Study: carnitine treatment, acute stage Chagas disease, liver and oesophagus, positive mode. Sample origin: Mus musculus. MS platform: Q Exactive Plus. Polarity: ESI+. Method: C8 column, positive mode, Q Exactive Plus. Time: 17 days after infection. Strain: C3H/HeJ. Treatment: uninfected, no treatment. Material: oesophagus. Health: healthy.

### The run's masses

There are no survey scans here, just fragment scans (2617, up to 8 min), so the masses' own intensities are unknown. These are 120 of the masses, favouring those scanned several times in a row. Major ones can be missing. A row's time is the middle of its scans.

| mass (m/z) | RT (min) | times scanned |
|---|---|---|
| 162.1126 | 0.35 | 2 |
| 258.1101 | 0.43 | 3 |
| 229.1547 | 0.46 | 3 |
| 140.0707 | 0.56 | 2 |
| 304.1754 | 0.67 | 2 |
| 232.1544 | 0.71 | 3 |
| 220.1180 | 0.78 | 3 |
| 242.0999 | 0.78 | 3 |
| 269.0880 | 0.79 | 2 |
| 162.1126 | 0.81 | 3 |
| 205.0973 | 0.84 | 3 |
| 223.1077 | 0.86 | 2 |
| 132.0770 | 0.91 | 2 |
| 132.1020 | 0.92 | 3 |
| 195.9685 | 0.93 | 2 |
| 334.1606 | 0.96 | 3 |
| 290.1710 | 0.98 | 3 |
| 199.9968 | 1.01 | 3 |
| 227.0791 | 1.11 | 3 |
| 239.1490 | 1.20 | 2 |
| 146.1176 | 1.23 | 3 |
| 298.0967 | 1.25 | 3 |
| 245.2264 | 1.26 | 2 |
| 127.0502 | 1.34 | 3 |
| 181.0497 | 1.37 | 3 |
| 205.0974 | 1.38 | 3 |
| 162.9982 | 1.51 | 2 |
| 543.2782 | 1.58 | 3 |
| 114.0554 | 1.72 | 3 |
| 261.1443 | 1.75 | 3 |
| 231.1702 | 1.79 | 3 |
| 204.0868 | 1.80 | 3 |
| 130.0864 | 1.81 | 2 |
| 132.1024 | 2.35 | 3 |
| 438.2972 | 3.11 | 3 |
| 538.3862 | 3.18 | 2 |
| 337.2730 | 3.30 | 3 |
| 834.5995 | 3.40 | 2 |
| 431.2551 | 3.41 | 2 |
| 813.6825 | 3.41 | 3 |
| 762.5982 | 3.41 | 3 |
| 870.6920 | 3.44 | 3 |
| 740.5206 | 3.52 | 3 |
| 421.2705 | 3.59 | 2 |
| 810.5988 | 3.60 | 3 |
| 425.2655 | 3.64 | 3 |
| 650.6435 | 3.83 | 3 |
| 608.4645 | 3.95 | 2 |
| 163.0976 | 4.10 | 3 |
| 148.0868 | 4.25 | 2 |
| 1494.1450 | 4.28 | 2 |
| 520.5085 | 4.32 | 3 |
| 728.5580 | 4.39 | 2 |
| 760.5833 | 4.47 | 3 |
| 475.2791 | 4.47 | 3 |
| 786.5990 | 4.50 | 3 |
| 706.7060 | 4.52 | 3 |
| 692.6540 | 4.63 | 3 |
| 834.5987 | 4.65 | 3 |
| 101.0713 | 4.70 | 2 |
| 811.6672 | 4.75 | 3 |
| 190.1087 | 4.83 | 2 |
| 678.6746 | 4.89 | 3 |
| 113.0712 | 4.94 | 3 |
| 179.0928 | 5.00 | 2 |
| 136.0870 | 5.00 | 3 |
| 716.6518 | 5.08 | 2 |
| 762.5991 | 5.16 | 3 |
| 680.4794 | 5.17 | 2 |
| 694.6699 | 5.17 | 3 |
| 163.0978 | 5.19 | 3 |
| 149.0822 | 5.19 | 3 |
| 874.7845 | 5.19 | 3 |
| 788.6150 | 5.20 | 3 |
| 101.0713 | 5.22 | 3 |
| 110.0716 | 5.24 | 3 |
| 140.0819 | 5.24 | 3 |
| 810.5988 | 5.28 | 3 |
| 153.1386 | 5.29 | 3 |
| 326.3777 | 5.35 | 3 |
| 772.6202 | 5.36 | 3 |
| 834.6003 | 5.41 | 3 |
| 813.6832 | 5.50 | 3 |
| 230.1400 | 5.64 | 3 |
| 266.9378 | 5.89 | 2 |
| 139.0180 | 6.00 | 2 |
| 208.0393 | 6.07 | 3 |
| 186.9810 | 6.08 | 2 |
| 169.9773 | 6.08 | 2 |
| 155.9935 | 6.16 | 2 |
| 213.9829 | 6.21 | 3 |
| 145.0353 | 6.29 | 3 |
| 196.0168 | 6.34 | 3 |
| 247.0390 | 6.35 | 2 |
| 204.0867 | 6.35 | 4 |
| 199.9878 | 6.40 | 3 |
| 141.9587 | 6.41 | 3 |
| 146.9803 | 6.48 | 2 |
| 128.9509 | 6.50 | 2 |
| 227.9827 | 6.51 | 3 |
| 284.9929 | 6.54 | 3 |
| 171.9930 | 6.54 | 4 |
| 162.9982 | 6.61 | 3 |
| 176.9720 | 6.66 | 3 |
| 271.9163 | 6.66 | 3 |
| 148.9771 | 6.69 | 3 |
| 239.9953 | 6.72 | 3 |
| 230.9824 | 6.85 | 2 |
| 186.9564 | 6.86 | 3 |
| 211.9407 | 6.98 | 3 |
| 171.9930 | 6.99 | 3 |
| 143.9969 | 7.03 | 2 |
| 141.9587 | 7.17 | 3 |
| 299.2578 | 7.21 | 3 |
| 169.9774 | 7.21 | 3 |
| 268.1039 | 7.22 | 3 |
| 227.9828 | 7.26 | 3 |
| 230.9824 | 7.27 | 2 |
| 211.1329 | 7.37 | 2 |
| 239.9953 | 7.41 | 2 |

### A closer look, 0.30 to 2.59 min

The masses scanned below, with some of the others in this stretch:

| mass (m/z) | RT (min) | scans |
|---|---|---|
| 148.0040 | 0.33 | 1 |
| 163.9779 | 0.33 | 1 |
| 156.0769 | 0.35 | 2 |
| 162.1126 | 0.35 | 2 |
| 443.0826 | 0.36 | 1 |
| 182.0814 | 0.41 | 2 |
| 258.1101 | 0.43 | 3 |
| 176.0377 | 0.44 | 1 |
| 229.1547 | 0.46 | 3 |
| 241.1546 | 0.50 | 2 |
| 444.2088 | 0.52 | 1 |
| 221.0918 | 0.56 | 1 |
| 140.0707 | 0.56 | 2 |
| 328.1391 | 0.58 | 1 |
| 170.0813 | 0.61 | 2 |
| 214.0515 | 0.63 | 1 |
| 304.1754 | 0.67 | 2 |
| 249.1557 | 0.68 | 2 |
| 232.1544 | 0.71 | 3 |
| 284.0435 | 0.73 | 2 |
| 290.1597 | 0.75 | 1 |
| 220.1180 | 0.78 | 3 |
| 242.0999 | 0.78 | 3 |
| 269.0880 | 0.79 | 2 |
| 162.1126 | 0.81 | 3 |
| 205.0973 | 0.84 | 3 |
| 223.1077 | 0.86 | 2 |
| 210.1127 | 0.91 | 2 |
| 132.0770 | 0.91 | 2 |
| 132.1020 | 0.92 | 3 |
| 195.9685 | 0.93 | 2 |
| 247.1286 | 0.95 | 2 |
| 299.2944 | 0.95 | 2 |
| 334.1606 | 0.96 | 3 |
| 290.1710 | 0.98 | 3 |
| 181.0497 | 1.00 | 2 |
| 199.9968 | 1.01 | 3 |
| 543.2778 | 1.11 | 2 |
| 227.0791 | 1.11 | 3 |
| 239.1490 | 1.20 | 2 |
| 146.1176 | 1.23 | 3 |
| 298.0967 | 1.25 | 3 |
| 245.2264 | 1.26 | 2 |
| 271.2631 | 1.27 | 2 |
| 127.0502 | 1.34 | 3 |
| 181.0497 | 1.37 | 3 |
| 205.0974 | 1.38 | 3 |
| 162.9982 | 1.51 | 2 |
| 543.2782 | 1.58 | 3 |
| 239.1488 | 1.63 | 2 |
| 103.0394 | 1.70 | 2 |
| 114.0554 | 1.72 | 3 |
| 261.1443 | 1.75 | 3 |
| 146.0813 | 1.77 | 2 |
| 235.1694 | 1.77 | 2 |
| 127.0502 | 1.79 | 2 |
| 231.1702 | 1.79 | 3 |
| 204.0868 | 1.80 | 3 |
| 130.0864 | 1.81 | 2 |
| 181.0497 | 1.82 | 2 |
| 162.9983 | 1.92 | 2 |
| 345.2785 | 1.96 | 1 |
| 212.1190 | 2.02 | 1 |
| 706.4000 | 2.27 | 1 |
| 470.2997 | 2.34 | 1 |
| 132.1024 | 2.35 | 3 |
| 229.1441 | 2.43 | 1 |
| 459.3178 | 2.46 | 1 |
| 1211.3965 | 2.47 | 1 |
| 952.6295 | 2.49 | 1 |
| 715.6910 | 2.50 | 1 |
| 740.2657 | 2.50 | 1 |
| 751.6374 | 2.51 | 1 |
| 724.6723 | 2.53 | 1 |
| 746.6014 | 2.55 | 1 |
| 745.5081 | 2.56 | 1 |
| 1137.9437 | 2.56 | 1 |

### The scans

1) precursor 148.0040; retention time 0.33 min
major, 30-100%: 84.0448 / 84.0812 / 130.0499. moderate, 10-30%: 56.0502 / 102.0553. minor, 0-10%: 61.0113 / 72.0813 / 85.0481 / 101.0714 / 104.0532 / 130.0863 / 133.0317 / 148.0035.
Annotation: Ion formula probably C2H7NNaO3S+. Another ion of the same compound would help confirm this. Much of the strong signal is not assigned to this ion.

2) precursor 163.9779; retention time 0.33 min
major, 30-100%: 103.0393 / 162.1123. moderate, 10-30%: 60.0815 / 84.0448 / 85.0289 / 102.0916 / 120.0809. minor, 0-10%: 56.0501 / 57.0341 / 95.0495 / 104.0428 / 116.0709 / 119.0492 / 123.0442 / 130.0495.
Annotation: Not annotated.

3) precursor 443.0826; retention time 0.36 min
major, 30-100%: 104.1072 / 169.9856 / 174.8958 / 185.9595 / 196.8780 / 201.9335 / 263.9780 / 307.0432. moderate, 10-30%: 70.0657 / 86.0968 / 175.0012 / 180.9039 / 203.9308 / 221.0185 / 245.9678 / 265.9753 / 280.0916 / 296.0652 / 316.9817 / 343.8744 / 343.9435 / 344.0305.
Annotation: Reads as inorganic or metal-containing ion. A better scan would help confirm this.

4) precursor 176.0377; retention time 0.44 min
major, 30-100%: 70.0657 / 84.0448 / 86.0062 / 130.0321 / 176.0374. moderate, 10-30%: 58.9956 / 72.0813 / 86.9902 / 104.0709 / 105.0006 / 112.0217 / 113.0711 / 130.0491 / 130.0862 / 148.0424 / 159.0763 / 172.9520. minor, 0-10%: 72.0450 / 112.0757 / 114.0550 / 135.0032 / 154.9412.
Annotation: The ion is C6H10NO3S+. Likely class: Carboxylic acids and derivatives.
Assigned peaks:
- 176.0374 precursor
- 148.0424 C5H10NO2S+ loss of CO
- 130.0321 C5H8NOS+ loss of CH2O2
- 114.0550 C5H8NO2+ loss of CH2OS
- 112.0757 C6H10NO+ loss of O2S
- 112.0217 C5H6NS+ loss of CH2O2 + H2O
- 105.0006 C3H5O2S+ loss of C3H5NO
- 104.0709 C4H10NO2+ loss of C2OS
- 86.9902 C3H3OS+ loss of C3H7NO2
- 86.0062 C3H4NS+ loss of C3H6O3
- 84.0448 C4H6NO+ loss of C2H4O2S
- 72.0813 C4H10N+
- 72.0450 C3H6NO+
- 70.0657 C4H8N+
- 58.9956 C2H3S+

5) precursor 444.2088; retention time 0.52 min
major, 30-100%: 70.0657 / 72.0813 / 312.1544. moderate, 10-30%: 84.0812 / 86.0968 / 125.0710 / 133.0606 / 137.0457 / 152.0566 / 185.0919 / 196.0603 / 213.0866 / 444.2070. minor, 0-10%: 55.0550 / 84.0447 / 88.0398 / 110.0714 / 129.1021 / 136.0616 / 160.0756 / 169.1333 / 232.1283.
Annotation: C18H30N5O8+; most likely C18H29N5O8 as [M+H]+. No structure assigned. Likely class: Polypeptides.
Assigned peaks:
- 444.2070 precursor
- 213.0866 C9H13N2O4+
- 196.0603 C9H10NO4+
- 185.0919 C8H13N2O3+
- 169.1333 C9H17N2O+
- 160.0756 C10H10NO+
- 133.0606 C4H9N2O3+
- 129.1021 C6H13N2O+
- 125.0710 C6H9N2O+
- 110.0714 C5H8N3+
- 88.0398 C3H6NO2+
- 86.0968 C5H12N+
- 84.0812 C5H10N+
- 84.0447 C4H6NO+
- 72.0813 C4H10N+
- 70.0657 C4H8N+
- 55.0550 C4H7+
Chance of each structure for C18H29N5O8 [M+H]+:
- CC(C)C(NC(=O)C1CCCN1C(=O)C(N)CC(=O)O)C(=O)NC(CC(N)=O)C(=O)O (in silico), p=0.18
- other, p=0.82

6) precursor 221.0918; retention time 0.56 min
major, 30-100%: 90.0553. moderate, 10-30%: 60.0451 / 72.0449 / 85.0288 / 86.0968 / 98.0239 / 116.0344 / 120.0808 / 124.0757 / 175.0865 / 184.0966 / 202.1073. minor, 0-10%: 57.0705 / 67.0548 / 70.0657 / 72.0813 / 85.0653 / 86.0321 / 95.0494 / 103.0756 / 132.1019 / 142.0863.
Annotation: Ion formula probably C11H13N2O3+.
Assigned peaks:
- 175.0865 C10H11N2O+ loss of CH2O2
- 124.0757 C7H10NO+ loss of C4H3NO2
- 120.0808 C8H10N+
- 116.0344 C4H6NO3+
- 98.0239 C4H4NO2+
- 95.0494 C6H7O+
- 90.0553 C3H8NO2+
- 85.0653 C5H9O+
- 85.0288 C4H5O2+
- 72.0449 C3H6NO+
- 70.0657 C4H8N+
- 67.0548 C5H7+
- 60.0451 C2H6NO+
- 57.0705 C4H9+

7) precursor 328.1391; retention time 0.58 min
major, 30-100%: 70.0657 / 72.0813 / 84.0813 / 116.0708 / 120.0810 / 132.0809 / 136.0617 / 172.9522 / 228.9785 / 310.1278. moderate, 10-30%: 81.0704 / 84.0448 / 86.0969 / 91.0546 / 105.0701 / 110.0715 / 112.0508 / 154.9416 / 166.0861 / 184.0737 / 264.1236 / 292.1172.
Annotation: Ion formula probably C15H22NO7+.
Assigned peaks:
- 310.1278 C15H20NO6+ loss of H2O
- 292.1172 C15H18NO5+ loss of 2 H2O
- 264.1236 C14H18NO4+ loss of CH2O2 + H2O
- 166.0861 C9H12NO2+
- 136.0617 C4H10NO4+
- 132.0809 C9H10N+
- 120.0810 C8H10N+
- 116.0708 C5H10NO2+
- 105.0701 C8H9+
- 91.0546 C7H7+
- 86.0969 C5H12N+
- 84.0813 C5H10N+
- 84.0448 C4H6NO+
- 81.0704 C6H9+
- 72.0813 C4H10N+
- 70.0657 C4H8N+

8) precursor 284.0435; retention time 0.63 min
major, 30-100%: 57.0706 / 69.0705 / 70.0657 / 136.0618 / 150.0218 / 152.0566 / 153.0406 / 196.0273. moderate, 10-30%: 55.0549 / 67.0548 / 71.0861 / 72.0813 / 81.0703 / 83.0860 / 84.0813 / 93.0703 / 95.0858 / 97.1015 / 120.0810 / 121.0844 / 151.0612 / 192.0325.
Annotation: Low-mass fragments fit 120.0810 C8H10N+, 93.0703 C7H9+, 84.0813 C5H10N+, 83.0860 C6H11+, 81.0703 C6H9+, 72.0813 C4H10N+, 71.0861 C5H11+, 70.0657 C4H8N+, 69.0705 C5H9+, 67.0548 C5H7+, 57.0706 C4H9+, 55.0549 C4H7+. Possible markers: 120.0810 (phenylalanine immonium), 84.0813 (lysine or pipecolate immonium), 70.0657 (proline immonium).

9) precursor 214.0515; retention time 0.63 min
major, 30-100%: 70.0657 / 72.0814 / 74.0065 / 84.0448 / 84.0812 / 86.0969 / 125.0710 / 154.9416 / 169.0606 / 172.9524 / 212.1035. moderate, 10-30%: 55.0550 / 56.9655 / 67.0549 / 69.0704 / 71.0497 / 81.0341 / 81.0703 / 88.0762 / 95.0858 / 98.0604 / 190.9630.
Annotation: Low-mass fragments fit 81.0341 C5H5O+.

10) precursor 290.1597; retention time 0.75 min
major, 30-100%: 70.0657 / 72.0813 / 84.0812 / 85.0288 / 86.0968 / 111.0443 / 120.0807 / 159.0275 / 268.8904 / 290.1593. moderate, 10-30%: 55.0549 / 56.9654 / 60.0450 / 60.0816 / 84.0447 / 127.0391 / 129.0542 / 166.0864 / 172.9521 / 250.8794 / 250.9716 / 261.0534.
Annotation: Ion formula probably C13H24NO6+.
Assigned peaks:
- 290.1593 precursor
- 129.0542 C6H9O3+
- 127.0391 C6H7O3+
- 120.0807 C8H10N+
- 111.0443 C6H7O2+
- 86.0968 C5H12N+
- 85.0288 C4H5O2+
- 84.0812 C5H10N+
- 84.0447 C4H6NO+
- 72.0813 C4H10N+
- 70.0657 C4H8N+
- 60.0816 C3H10N+
- 60.0450 C2H6NO+
- 55.0549 C4H7+

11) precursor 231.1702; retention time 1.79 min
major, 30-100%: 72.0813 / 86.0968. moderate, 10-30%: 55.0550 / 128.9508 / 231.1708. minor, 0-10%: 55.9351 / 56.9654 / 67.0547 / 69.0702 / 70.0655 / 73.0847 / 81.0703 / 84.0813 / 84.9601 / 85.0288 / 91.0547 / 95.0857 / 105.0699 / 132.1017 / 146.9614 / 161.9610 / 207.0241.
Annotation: C11H23N2O3+; most likely C11H22N2O3 as [M+H]+. No structure assigned. A better scan would help confirm this.
Assigned peaks:
- 231.1708 precursor
- 132.1017 C6H14NO2+ loss of C5H9NO
- 105.0699 C8H9+
- 91.0547 C7H7+
- 86.0968 C5H12N+
- 85.0288 C4H5O2+
- 84.0813 C5H10N+
- 81.0703 C6H9+
- 72.0813 C4H10N+
- 70.0655 C4H8N+
- 69.0702 C5H9+
- 67.0547 C5H7+
- 55.0550 C4H7+
Chance of each structure for C11H22N2O3 [M+H]+:
- ValylIsoleucine, CCC(C)C(NC(=O)C(N)C(C)C)C(=O)O, p=0.06
- Valylleucine, CC(C)CC(NC(=O)C(N)C(C)C)C(=O)O, p=0.06
- other, p=0.88

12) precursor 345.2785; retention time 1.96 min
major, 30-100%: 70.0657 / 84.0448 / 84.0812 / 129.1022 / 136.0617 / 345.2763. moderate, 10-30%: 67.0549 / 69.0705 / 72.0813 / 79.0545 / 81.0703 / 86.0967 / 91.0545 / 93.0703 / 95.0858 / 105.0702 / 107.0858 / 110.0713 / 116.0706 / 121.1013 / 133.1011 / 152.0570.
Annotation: Low-mass fragments fit 133.1011 C10H13+, 121.1013 C9H13+, 116.0706 C5H10NO2+, 110.0713 C5H8N3+, 107.0858 C8H11+, 105.0702 C8H9+, 95.0858 C7H11+, 93.0703 C7H9+, 91.0545 C7H7+, 86.0967 C5H12N+, 84.0812 C5H10N+, 84.0448 C4H6NO+, 81.0703 C6H9+, 79.0545 C6H7+, 72.0813 C4H10N+, 70.0657 C4H8N+, 69.0705 C5H9+, 67.0549 C5H7+. Possible markers: 110.0713 (histidine immonium), 91.0545 (benzyl or tropylium), 86.0967 (leucine or isoleucine immonium).

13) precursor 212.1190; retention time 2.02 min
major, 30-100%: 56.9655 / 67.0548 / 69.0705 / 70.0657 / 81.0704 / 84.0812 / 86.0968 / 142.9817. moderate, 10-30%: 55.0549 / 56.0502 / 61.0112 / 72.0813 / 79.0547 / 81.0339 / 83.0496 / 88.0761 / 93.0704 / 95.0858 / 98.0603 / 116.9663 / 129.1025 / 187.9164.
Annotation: Low-mass fragments fit 95.0858 C7H11+, 93.0704 C7H9+, 86.0968 C5H12N+, 84.0812 C5H10N+, 81.0704 C6H9+, 79.0547 C6H7+, 72.0813 C4H10N+, 70.0657 C4H8N+, 69.0705 C5H9+, 67.0548 C5H7+, 56.0502 C3H6N+, 55.0549 C4H7+. Possible markers: 86.0968 (leucine or isoleucine immonium), 84.0812 (lysine or pipecolate immonium), 70.0657 (proline immonium).

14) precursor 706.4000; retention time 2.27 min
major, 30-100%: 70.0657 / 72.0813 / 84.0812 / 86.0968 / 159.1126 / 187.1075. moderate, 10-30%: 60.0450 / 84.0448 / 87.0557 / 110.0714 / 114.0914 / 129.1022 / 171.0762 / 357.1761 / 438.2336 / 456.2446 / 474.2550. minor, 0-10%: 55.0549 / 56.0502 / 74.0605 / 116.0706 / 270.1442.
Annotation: Low-mass fragments fit 171.0762 C7H11N2O3+, 116.0706 C5H10NO2+, 114.0914 C6H12NO+, 110.0714 C5H8N3+, 87.0557 C3H7N2O+, 86.0968 C5H12N+, 84.0812 C5H10N+, 84.0448 C4H6NO+, 74.0605 C3H8NO+, 72.0813 C4H10N+, 70.0657 C4H8N+, 60.0450 C2H6NO+, 56.0502 C3H6N+, 55.0549 C4H7+. Possible markers: 110.0714 (histidine immonium), 86.0968 (leucine or isoleucine immonium), 84.0812 (lysine or pipecolate immonium).

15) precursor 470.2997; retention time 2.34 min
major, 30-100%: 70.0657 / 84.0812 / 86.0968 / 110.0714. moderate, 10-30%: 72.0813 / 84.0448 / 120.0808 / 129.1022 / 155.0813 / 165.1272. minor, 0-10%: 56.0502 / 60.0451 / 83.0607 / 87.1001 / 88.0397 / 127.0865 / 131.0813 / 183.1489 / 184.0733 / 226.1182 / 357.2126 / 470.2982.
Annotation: Tentative formulas, best first: C27H40N3O4+ 0.09. Low-mass fragments fit 131.0813 C5H11N2O2+, 120.0808 C8H10N+, 110.0714 C5H8N3+, 86.0968 C5H12N+, 84.0812 C5H10N+, 84.0448 C4H6NO+, 72.0813 C4H10N+, 70.0657 C4H8N+, 60.0451 C2H6NO+, 56.0502 C3H6N+. Possible markers: 110.0714 (histidine immonium), 84.0812 (lysine or pipecolate immonium), 70.0657 (proline immonium).

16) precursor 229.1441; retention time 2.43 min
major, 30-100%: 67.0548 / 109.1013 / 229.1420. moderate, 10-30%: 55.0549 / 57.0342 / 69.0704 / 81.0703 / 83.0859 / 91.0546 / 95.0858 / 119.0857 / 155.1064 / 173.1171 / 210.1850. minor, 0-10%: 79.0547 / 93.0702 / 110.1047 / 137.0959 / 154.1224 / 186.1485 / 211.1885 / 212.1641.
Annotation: Tentative formulas, best first: C12H21O4+ 0.35. Mass differences fit C6H10O4 to 83.0859. Low-mass fragments fit 109.1013 C8H13+, 95.0858 C7H11+, 93.0702 C7H9+, 83.0859 C6H11+, 81.0703 C6H9+, 79.0547 C6H7+, 69.0704 C5H9+, 67.0548 C5H7+, 57.0342 C3H5O+, 55.0549 C4H7+.

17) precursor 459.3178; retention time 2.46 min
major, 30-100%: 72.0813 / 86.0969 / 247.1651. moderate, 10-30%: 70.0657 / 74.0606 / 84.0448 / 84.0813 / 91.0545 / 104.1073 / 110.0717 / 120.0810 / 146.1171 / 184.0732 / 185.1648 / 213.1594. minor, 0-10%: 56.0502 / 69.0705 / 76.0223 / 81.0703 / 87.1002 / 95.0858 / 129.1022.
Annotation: C22H43N4O6+; most likely C22H42N4O6 as [M+H]+. No structure assigned. Likely class: Polypeptides.
Assigned peaks:
- 247.1651 C11H23N2O4+
- 213.1594 C11H21N2O2+
- 185.1648 C10H21N2O+
- 146.1171 C7H16NO2+
- 129.1022 C6H13N2O+
- 120.0810 C8H10N+
- 110.0717 C5H8N3+
- 104.1073 C5H14NO+
- 95.0858 C7H11+
- 91.0545 C7H7+
- 86.0969 C5H12N+
- 84.0813 C5H10N+
- 84.0448 C4H6NO+
- 81.0703 C6H9+
- 74.0606 C3H8NO+
- 72.0813 C4H10N+
- 70.0657 C4H8N+
- 69.0705 C5H9+
- 56.0502 C3H6N+

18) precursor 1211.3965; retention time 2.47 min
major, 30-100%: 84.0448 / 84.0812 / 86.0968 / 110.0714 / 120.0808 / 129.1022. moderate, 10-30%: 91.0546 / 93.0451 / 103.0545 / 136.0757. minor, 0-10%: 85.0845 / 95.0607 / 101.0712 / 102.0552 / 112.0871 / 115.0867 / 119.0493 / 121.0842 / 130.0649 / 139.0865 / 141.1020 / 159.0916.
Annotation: Low-mass fragments fit 120.0808 C8H10N+, 115.0867 C5H11N2O+, 110.0714 C5H8N3+, 103.0545 C8H7+, 102.0552 C4H8NO2+, 101.0712 C4H9N2O+, 95.0607 C5H7N2+, 93.0451 C5H5N2+, 91.0546 C7H7+, 86.0968 C5H12N+, 84.0812 C5H10N+, 84.0448 C4H6NO+. Possible markers: 120.0808 (phenylalanine immonium), 110.0714 (histidine immonium), 91.0546 (benzyl or tropylium).

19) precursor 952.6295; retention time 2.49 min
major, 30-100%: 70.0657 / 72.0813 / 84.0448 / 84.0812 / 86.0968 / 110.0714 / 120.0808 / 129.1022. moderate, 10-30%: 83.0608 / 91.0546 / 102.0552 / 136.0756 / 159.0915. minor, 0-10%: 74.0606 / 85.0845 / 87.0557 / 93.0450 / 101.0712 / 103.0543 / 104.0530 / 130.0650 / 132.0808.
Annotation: Low-mass fragments fit 159.0915 C10H11N2+, 132.0808 C9H10N+, 130.0650 C9H8N+, 120.0808 C8H10N+, 110.0714 C5H8N3+, 103.0543 C8H7+, 102.0552 C4H8NO2+, 101.0712 C4H9N2O+, 93.0450 C5H5N2+, 91.0546 C7H7+, 87.0557 C3H7N2O+, 86.0968 C5H12N+, 84.0812 C5H10N+, 84.0448 C4H6NO+, 83.0608 C4H7N2+, 74.0606 C3H8NO+, 72.0813 C4H10N+, 70.0657 C4H8N+. Possible markers: 120.0808 (phenylalanine immonium), 110.0714 (histidine immonium), 86.0968 (leucine or isoleucine immonium).

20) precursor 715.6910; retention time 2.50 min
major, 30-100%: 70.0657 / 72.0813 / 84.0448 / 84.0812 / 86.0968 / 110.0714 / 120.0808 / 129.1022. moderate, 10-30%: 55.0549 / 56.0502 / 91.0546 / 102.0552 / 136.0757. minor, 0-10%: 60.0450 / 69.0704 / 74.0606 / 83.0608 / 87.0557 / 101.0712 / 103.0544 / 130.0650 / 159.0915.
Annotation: Tentative formulas, best first: C43H91N2O5+ 0.66. Assuming C43H91N2O5+: assigned product ions: 136.0757 C8H10NO+, 130.0650 C9H8N+, 129.1022 C6H13N2O+, 120.0808 C8H10N+, 103.0544 C8H7+, 102.0552 C4H8NO2+, 101.0712 C4H9N2O+, 91.0546 C7H7+, 87.0557 C3H7N2O+, 86.0968 C5H12N+, 84.0812 C5H10N+, 84.0448 C4H6NO+, 83.0608 C4H7N2+, 74.0606 C3H8NO+, 72.0813 C4H10N+, 70.0657 C4H8N+, 69.0704 C5H9+, 60.0450 C2H6NO+, 56.0502 C3H6N+, 55.0549 C4H7+.

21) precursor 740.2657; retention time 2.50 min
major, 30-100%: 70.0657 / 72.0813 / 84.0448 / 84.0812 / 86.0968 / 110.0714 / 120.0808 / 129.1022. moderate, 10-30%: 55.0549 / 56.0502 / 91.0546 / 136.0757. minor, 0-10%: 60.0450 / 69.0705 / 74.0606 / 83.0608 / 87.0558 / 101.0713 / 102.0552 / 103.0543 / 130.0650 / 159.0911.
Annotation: Tentative formulas, best first: C36H42N3O14+ 0.11. Low-mass fragments fit 130.0650 C9H8N+, 120.0808 C8H10N+, 110.0714 C5H8N3+, 103.0543 C8H7+, 102.0552 C4H8NO2+, 101.0713 C4H9N2O+, 91.0546 C7H7+, 87.0558 C3H7N2O+, 86.0968 C5H12N+, 84.0812 C5H10N+, 84.0448 C4H6NO+, 83.0608 C4H7N2+, 74.0606 C3H8NO+, 72.0813 C4H10N+, 70.0657 C4H8N+, 69.0705 C5H9+, 60.0450 C2H6NO+, 56.0502 C3H6N+, 55.0549 C4H7+. Possible markers: 120.0808 (phenylalanine immonium), 110.0714 (histidine immonium), 86.0968 (leucine or isoleucine immonium).

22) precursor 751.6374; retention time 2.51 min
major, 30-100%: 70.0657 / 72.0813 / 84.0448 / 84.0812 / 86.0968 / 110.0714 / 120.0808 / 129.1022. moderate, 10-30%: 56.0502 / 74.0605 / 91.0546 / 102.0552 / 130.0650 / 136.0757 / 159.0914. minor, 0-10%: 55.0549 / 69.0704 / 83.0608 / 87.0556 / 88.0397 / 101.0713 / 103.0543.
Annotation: Low-mass fragments fit 159.0914 C10H11N2+, 130.0650 C9H8N+, 120.0808 C8H10N+, 110.0714 C5H8N3+, 103.0543 C8H7+, 102.0552 C4H8NO2+, 101.0713 C4H9N2O+, 91.0546 C7H7+, 88.0397 C3H6NO2+, 87.0556 C3H7N2O+, 86.0968 C5H12N+, 84.0812 C5H10N+, 84.0448 C4H6NO+, 83.0608 C4H7N2+, 74.0605 C3H8NO+, 72.0813 C4H10N+, 70.0657 C4H8N+, 69.0704 C5H9+, 56.0502 C3H6N+, 55.0549 C4H7+. Possible markers: 120.0808 (phenylalanine immonium), 110.0714 (histidine immonium), 86.0968 (leucine or isoleucine immonium).

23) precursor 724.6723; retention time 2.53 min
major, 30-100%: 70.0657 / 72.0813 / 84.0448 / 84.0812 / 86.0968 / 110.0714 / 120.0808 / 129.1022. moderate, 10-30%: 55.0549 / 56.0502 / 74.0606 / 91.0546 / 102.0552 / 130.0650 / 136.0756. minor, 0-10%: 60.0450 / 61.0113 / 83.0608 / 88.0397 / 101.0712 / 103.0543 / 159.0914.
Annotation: Tentative formulas, best first: C47H86N3O2+ 0.08. Low-mass fragments fit 159.0914 C10H11N2+, 130.0650 C9H8N+, 120.0808 C8H10N+, 110.0714 C5H8N3+, 103.0543 C8H7+, 102.0552 C4H8NO2+, 101.0712 C4H9N2O+, 91.0546 C7H7+, 88.0397 C3H6NO2+, 86.0968 C5H12N+, 84.0812 C5H10N+, 84.0448 C4H6NO+, 83.0608 C4H7N2+, 74.0606 C3H8NO+, 72.0813 C4H10N+, 70.0657 C4H8N+, 60.0450 C2H6NO+, 56.0502 C3H6N+, 55.0549 C4H7+. Possible markers: 120.0808 (phenylalanine immonium), 110.0714 (histidine immonium), 86.0968 (leucine or isoleucine immonium).

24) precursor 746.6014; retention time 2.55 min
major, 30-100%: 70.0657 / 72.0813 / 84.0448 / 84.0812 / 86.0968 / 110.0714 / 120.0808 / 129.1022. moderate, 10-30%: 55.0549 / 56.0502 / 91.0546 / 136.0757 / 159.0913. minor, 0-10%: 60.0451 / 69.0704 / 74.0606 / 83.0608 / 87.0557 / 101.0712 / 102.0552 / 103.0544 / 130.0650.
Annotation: Low-mass fragments fit 159.0913 C10H11N2+, 130.0650 C9H8N+, 120.0808 C8H10N+, 110.0714 C5H8N3+, 103.0544 C8H7+, 102.0552 C4H8NO2+, 101.0712 C4H9N2O+, 91.0546 C7H7+, 87.0557 C3H7N2O+, 86.0968 C5H12N+, 84.0812 C5H10N+, 84.0448 C4H6NO+, 83.0608 C4H7N2+, 74.0606 C3H8NO+, 72.0813 C4H10N+, 70.0657 C4H8N+, 69.0704 C5H9+, 60.0451 C2H6NO+, 56.0502 C3H6N+, 55.0549 C4H7+. Possible markers: 120.0808 (phenylalanine immonium), 110.0714 (histidine immonium), 86.0968 (leucine or isoleucine immonium).

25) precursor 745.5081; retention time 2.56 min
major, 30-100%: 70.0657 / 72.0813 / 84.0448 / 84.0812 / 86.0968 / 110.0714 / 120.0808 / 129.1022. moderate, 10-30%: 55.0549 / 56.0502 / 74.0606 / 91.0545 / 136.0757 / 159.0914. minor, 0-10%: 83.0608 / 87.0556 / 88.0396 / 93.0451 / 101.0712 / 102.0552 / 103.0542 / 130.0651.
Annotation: Low-mass fragments fit 159.0914 C10H11N2+, 130.0651 C9H8N+, 120.0808 C8H10N+, 110.0714 C5H8N3+, 103.0542 C8H7+, 102.0552 C4H8NO2+, 101.0712 C4H9N2O+, 93.0451 C5H5N2+, 91.0545 C7H7+, 88.0396 C3H6NO2+, 87.0556 C3H7N2O+, 86.0968 C5H12N+, 84.0812 C5H10N+, 84.0448 C4H6NO+, 83.0608 C4H7N2+, 74.0606 C3H8NO+, 72.0813 C4H10N+, 70.0657 C4H8N+, 56.0502 C3H6N+, 55.0549 C4H7+. Possible markers: 120.0808 (phenylalanine immonium), 110.0714 (histidine immonium), 86.0968 (leucine or isoleucine immonium).

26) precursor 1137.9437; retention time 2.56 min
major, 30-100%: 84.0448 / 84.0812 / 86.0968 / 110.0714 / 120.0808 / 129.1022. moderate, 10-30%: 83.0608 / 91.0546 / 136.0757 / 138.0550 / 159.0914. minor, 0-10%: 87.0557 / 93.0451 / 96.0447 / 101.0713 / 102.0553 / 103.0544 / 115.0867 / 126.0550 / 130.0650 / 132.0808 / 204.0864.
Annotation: Low-mass fragments fit 159.0914 C10H11N2+, 132.0808 C9H10N+, 130.0650 C9H8N+, 120.0808 C8H10N+, 115.0867 C5H11N2O+, 110.0714 C5H8N3+, 103.0544 C8H7+, 102.0553 C4H8NO2+, 101.0713 C4H9N2O+, 96.0447 C5H6NO+, 93.0451 C5H5N2+, 91.0546 C7H7+, 87.0557 C3H7N2O+, 86.0968 C5H12N+, 84.0812 C5H10N+, 84.0448 C4H6NO+, 83.0608 C4H7N2+. Possible markers: 120.0808 (phenylalanine immonium), 110.0714 (histidine immonium), 86.0968 (leucine or isoleucine immonium).

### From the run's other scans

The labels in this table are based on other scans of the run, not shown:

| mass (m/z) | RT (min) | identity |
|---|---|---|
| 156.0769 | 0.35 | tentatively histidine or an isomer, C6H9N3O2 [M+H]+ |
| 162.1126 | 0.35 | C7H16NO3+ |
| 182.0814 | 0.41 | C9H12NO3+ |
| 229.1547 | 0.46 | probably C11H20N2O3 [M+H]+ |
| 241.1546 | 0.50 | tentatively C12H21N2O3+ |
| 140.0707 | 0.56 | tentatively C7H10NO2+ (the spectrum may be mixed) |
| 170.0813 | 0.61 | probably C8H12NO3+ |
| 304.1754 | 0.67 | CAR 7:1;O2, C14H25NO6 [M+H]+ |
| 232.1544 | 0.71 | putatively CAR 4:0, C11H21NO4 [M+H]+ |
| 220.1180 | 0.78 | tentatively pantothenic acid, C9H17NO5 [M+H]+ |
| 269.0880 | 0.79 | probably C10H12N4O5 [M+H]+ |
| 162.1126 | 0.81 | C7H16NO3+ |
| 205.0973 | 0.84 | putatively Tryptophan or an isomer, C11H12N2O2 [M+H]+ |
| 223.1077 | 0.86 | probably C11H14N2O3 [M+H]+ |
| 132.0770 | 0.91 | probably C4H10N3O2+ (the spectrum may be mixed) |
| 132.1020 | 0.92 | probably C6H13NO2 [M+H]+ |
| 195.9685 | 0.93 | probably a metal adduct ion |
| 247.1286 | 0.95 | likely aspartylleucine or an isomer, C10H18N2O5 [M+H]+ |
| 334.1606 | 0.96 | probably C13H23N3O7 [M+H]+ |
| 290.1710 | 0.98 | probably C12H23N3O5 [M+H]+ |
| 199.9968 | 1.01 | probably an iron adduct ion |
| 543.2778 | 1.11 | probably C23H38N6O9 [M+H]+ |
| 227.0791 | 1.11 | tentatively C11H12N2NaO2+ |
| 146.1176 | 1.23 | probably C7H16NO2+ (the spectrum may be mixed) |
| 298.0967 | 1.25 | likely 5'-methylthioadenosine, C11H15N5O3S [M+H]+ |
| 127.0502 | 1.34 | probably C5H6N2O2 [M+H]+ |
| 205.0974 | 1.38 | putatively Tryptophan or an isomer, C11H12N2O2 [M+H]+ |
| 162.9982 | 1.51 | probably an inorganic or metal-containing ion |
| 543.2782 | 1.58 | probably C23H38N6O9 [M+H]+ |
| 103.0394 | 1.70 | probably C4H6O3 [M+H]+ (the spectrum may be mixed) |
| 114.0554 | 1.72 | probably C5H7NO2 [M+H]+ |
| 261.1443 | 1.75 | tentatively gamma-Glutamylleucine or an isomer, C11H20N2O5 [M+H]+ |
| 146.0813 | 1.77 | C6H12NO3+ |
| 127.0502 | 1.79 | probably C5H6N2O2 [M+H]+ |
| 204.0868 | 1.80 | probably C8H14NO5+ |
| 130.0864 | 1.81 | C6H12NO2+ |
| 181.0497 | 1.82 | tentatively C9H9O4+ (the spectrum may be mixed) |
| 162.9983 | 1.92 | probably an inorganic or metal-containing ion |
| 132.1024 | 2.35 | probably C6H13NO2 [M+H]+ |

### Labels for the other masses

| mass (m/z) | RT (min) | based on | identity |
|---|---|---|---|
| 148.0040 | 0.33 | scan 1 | tentatively C2H7NNaO3S+ (the spectrum may be mixed) |
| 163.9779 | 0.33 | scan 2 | unlabelled |
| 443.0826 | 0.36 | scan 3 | probably an inorganic or metal-containing ion |
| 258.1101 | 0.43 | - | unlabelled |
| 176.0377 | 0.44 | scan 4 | C6H10NO3S+ |
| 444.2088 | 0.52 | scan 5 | probably C18H29N5O8 [M+H]+ |
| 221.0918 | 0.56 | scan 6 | tentatively C11H13N2O3+ |
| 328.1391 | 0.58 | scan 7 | tentatively C15H22NO7+ |
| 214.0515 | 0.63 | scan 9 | unlabelled |
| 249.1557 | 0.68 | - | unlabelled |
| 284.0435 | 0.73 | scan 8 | unlabelled |
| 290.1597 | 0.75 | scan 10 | tentatively C13H24NO6+ |
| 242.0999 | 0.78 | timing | probably [M+Na]+ of the molecule that gives 220.1180 (tentatively pantothenic acid) |
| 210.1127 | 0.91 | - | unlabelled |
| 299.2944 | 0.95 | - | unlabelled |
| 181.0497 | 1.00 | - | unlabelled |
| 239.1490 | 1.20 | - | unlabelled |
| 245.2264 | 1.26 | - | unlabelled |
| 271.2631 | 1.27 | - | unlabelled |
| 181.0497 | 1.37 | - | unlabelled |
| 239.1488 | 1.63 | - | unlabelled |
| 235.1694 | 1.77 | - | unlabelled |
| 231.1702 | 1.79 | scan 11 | probably C11H22N2O3 [M+H]+ |
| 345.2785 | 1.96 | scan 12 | unlabelled |
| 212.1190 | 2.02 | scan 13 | unlabelled |
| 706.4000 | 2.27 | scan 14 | unlabelled |
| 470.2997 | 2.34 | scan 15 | unlabelled |
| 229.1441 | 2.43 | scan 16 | unlabelled |
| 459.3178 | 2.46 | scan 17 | probably C22H42N4O6 [M+H]+ |
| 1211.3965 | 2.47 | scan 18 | unlabelled |
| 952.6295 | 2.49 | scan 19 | unlabelled |
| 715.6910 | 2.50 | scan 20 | unlabelled |
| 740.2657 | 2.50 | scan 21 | unlabelled |
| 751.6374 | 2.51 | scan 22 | unlabelled |
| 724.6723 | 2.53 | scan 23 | unlabelled |
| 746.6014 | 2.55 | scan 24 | unlabelled |
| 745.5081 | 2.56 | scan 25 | unlabelled |
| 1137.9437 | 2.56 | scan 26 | unlabelled |

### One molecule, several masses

- At 0.78 min, 2 masses probably come from one molecule, tentatively pantothenic acid (C9H17NO5): 220.1180 [M+H]+ and 242.0999 [M+Na]+.